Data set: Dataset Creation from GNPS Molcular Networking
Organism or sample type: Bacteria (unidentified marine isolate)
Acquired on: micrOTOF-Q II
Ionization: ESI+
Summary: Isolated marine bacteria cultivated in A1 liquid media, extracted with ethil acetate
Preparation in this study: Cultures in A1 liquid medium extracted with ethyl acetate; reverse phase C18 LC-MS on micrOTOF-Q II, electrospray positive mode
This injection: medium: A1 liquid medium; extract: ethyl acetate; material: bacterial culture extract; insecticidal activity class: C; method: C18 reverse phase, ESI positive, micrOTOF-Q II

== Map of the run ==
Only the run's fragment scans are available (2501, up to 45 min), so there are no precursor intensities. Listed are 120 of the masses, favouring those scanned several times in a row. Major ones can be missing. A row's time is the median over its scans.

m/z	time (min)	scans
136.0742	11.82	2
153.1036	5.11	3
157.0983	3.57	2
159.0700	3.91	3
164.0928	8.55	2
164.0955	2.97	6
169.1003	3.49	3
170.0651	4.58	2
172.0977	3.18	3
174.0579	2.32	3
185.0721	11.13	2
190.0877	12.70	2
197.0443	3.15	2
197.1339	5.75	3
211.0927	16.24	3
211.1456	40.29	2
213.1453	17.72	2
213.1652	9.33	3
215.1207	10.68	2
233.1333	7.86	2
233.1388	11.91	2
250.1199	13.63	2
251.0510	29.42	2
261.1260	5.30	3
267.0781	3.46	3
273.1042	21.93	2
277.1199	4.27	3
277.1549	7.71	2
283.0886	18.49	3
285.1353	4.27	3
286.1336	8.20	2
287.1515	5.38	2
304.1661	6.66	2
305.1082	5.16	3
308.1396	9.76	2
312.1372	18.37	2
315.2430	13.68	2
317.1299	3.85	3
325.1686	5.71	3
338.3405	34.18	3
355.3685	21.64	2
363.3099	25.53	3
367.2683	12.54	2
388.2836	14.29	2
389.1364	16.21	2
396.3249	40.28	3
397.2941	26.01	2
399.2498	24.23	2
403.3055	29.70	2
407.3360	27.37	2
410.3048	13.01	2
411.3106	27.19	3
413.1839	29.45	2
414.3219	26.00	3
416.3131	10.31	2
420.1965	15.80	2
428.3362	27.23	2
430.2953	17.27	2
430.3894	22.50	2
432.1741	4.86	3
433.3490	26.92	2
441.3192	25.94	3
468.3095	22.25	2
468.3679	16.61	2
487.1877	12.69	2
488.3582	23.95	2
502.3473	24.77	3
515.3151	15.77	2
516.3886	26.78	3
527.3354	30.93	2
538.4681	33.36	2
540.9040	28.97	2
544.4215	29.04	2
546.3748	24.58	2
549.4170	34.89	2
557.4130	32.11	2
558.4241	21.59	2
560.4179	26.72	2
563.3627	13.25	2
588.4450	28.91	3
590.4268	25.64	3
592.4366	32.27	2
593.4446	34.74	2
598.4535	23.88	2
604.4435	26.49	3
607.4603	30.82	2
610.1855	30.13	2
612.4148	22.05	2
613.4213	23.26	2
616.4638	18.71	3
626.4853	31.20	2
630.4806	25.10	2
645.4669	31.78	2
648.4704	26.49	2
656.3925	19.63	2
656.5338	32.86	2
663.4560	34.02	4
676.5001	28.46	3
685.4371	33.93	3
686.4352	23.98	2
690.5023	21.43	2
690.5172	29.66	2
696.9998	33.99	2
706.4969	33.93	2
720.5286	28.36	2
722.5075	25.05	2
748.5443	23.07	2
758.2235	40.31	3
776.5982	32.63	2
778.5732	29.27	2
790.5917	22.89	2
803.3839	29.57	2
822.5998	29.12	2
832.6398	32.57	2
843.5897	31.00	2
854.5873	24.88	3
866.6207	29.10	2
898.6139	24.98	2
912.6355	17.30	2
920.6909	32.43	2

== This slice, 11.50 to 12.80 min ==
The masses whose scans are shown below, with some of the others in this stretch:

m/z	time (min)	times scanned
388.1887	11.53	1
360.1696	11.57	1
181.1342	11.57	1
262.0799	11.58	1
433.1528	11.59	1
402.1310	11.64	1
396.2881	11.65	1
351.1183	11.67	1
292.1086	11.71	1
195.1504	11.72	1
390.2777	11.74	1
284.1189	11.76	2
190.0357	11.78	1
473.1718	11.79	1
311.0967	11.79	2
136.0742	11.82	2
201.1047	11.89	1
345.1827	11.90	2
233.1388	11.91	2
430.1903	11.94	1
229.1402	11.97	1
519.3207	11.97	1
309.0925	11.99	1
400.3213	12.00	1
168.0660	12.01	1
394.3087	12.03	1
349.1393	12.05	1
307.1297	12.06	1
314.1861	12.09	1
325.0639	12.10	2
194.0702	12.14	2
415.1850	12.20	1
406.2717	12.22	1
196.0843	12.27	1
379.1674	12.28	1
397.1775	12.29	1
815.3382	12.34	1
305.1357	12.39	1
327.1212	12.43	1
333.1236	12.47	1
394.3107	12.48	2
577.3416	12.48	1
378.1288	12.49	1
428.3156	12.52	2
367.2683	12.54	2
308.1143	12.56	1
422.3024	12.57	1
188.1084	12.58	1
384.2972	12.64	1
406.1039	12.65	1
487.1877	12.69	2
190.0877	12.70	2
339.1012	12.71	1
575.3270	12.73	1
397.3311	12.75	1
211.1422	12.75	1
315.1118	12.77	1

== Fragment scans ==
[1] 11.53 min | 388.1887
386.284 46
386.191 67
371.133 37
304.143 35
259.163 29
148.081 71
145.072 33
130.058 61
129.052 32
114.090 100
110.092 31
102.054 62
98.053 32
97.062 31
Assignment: By mass alone: 102.054 C4H8NO2+.

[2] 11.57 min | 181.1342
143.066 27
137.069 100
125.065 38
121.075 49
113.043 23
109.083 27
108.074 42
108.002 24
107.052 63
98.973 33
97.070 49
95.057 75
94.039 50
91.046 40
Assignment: Ion formula probably C10H17N2O+. Much of the strong signal is not assigned to this ion.

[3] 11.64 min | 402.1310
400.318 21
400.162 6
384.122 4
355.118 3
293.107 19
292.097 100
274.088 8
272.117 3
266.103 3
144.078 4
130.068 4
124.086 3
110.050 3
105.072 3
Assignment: Tentative formulas, best first: C16H24N3O7S+, score 0.10.

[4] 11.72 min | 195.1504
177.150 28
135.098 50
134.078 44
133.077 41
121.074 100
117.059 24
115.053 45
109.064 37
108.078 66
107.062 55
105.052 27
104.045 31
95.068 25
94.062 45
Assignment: Ion formula probably C11H19N2O+. A better scan would help confirm this. Much of the strong signal is not assigned to this ion.

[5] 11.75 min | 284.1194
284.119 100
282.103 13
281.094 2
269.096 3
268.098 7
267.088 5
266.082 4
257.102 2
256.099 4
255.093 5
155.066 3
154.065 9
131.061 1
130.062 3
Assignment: Likely formula C19H13N3 ([M+H]+, ion C19H14N3+).
Peaks: 284.119: C19H14N3+ (precursor) | 267.088: C19H11N2+ | 255.093: C18H11N2+ | 154.065: C11H8N+ | 131.061: C8H7N2+

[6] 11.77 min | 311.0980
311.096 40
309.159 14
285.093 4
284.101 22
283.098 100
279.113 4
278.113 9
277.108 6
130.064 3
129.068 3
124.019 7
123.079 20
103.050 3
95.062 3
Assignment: Likely formula C16H14N4OS ([M+H]+, ion C16H15N4OS+).
Peaks: 311.096: C16H15N4OS+ (precursor) | 283.098: C15H15N4S+ | 277.108: C16H13N4O+ | 123.079: C8H11O+

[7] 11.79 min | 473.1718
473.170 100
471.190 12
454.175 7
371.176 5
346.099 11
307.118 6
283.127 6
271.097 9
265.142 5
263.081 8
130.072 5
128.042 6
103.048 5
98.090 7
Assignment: By mass alone: 103.048 C3H7N2O2+.

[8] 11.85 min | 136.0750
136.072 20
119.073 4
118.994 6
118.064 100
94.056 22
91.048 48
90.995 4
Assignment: Ion formula C8H10NO+; adduct and structure open.
Peaks: 118.064: C8H8N+

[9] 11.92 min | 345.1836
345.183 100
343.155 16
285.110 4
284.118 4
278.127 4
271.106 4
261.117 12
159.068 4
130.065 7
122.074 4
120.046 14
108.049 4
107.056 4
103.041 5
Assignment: Ion formula probably C19H25N2O4+. A better scan would help confirm this.

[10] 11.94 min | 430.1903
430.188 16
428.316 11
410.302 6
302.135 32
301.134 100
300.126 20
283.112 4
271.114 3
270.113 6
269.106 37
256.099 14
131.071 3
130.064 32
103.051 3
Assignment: Tentative formulas, best first: C20H32NO7S+, score 0.24.

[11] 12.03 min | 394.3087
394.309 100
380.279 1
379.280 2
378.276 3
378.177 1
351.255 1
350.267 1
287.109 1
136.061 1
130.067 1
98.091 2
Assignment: Ion formula probably C27H40NO+. A better scan would help confirm this.

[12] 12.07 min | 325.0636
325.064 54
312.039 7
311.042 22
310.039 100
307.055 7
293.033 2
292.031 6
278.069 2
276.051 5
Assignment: Tentative formulas, best first: C17H13N2O3S+, score 0.33.

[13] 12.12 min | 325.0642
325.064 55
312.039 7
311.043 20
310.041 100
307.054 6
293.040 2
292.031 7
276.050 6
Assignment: Tentative formulas, best first: C17H13N2O3S+, score 0.51. Top candidate: [M+H]+ of C17H12N2O3S.

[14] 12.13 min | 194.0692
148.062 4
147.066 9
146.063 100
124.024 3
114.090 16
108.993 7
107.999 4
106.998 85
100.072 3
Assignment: Tentative formulas, best first: C7H16NOS2+, score 0.10.

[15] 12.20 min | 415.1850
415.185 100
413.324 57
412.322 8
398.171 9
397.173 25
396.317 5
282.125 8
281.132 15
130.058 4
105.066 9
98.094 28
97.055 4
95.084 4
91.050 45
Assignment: Ion formula probably C22H27N2O6+. A better scan would help confirm this.
Peaks: 415.185: C22H27N2O6+ (precursor) | 397.173: C22H25N2O5+ | 282.125: C21H16N+ | 105.066: C3H9N2O2+ | 98.094: C6H12N+ | 95.084: C7H11+ | 91.050: C2H7N2O2+

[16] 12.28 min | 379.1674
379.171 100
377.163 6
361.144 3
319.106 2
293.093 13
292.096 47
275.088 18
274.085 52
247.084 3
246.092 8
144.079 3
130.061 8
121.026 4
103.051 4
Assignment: Ion formula C19H27N2O4S+; adduct and structure open. This ion alone may not settle the call.
Peaks: 319.106: C16H19N2O3S+ | 293.093: C14H17N2O3S+ | 292.096: C15H18NO3S+ | 274.085: C15H16NO2S+ | 247.084: C16H11N2O+ | 144.079: C10H10N+ | 121.026: C2H5N2O4+ | 103.051: C3H7N2O2+

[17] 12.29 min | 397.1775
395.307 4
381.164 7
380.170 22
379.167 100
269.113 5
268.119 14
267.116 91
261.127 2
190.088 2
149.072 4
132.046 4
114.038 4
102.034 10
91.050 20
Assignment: Likely formula C19H28N2O5S ([M+H]+, ion C19H29N2O5S+).
Peaks: 379.167: C19H27N2O4S+ | 132.046: C5H10NOS+ | 114.038: C5H8NS+ | 102.034: C7H4N+ | 91.050: C2H7N2O2+
Ranked candidates for C19H28N2O5S [M+H]+: CC(C)(CO)C(O)C(=O)NCCC(=O)NCCSC(=O)Cc1ccccc1 (in silico) (22%) | something else (78%)

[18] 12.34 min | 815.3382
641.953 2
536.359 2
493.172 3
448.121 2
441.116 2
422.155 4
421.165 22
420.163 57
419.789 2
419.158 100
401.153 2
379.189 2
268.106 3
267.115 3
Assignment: Likely formula C19H28N2O5S ([2M+Na]+, ion C38H56N4NaO10S2+). This ion alone may not settle the call.

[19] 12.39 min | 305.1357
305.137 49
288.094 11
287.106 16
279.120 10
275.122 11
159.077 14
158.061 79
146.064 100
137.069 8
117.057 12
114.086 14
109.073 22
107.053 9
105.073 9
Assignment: Precursor loses CH2O to 275.122, C6H10O4 to 159.077.

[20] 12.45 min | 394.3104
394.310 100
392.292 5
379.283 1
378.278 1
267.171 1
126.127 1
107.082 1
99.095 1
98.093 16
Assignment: Ion formula C27H40NO+; adduct and structure open.

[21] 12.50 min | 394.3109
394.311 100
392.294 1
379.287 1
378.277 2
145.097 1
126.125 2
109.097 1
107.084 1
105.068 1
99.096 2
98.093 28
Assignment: Ion formula C27H40NO+; adduct and structure open.

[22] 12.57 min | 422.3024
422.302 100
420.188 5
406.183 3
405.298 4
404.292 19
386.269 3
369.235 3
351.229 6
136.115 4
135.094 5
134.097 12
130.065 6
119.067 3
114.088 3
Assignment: Precursor loses H2O to 404.292. Tentative formulas, best first: C23H40N3O4+, score 0.47.

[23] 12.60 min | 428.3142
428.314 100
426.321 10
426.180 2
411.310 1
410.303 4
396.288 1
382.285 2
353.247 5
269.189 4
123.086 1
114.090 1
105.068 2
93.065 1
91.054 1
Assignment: Precursor loses H2O to 410.303, CH4O to 396.288.

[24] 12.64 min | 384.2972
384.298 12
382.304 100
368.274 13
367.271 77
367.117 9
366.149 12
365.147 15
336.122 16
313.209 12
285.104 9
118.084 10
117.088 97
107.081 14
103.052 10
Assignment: Precursor loses NH3 to 367.271. By mass alone: 118.084 C5H12NO2+.

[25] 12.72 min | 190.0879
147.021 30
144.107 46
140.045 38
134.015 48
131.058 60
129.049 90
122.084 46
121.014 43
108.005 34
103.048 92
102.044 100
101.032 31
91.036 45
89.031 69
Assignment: No annotation.

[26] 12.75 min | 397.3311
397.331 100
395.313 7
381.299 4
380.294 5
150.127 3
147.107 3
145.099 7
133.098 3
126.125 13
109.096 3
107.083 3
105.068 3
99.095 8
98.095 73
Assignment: By mass alone: 126.125 C8H16N+, 98.095 C6H12N+.

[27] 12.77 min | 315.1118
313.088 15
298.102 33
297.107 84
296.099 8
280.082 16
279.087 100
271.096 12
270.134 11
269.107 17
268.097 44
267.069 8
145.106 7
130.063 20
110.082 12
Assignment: Precursor loses 2 H2O to 279.087, CH2O2 to 269.107.

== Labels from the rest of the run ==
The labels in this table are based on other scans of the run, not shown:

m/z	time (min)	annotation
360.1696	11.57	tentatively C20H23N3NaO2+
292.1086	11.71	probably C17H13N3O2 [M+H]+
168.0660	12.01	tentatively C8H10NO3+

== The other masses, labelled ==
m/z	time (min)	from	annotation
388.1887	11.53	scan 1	unknown
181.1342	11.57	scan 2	tentatively C10H17N2O+ (the spectrum may be mixed)
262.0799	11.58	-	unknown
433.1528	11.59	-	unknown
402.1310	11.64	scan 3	unknown
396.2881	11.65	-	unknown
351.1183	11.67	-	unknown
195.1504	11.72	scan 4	tentatively C11H19N2O+ (the spectrum may be mixed)
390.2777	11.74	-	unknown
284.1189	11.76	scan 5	probably C19H13N3 [M+H]+
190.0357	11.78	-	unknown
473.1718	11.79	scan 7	unknown
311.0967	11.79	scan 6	probably C16H14N4OS [M+H]+
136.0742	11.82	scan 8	C8H10NO+
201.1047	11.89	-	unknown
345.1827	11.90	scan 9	tentatively C19H25N2O4+
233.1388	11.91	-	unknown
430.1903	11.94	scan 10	unknown
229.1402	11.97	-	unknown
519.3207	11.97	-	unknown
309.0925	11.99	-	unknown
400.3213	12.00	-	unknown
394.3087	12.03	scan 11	tentatively C27H40NO+
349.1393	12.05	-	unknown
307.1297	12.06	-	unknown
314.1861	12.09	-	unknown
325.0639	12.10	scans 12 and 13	unknown
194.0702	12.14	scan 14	unknown
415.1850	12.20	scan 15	tentatively C22H27N2O6+
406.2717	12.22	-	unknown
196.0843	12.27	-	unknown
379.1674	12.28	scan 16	probably C19H27N2O4S+
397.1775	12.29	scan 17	probably C19H28N2O5S [M+H]+
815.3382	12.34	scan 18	probably C19H28N2O5S [2M+Na]+
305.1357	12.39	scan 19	unknown
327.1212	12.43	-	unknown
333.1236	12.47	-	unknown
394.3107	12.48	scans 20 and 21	probably C27H40NO+
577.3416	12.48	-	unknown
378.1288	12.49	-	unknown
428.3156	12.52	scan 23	unknown
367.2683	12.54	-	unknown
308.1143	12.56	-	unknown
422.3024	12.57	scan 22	unknown
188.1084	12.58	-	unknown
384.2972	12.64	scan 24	unknown
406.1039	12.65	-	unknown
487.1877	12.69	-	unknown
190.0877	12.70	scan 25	unknown
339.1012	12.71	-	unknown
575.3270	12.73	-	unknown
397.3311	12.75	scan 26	unknown
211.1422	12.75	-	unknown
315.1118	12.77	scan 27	unknown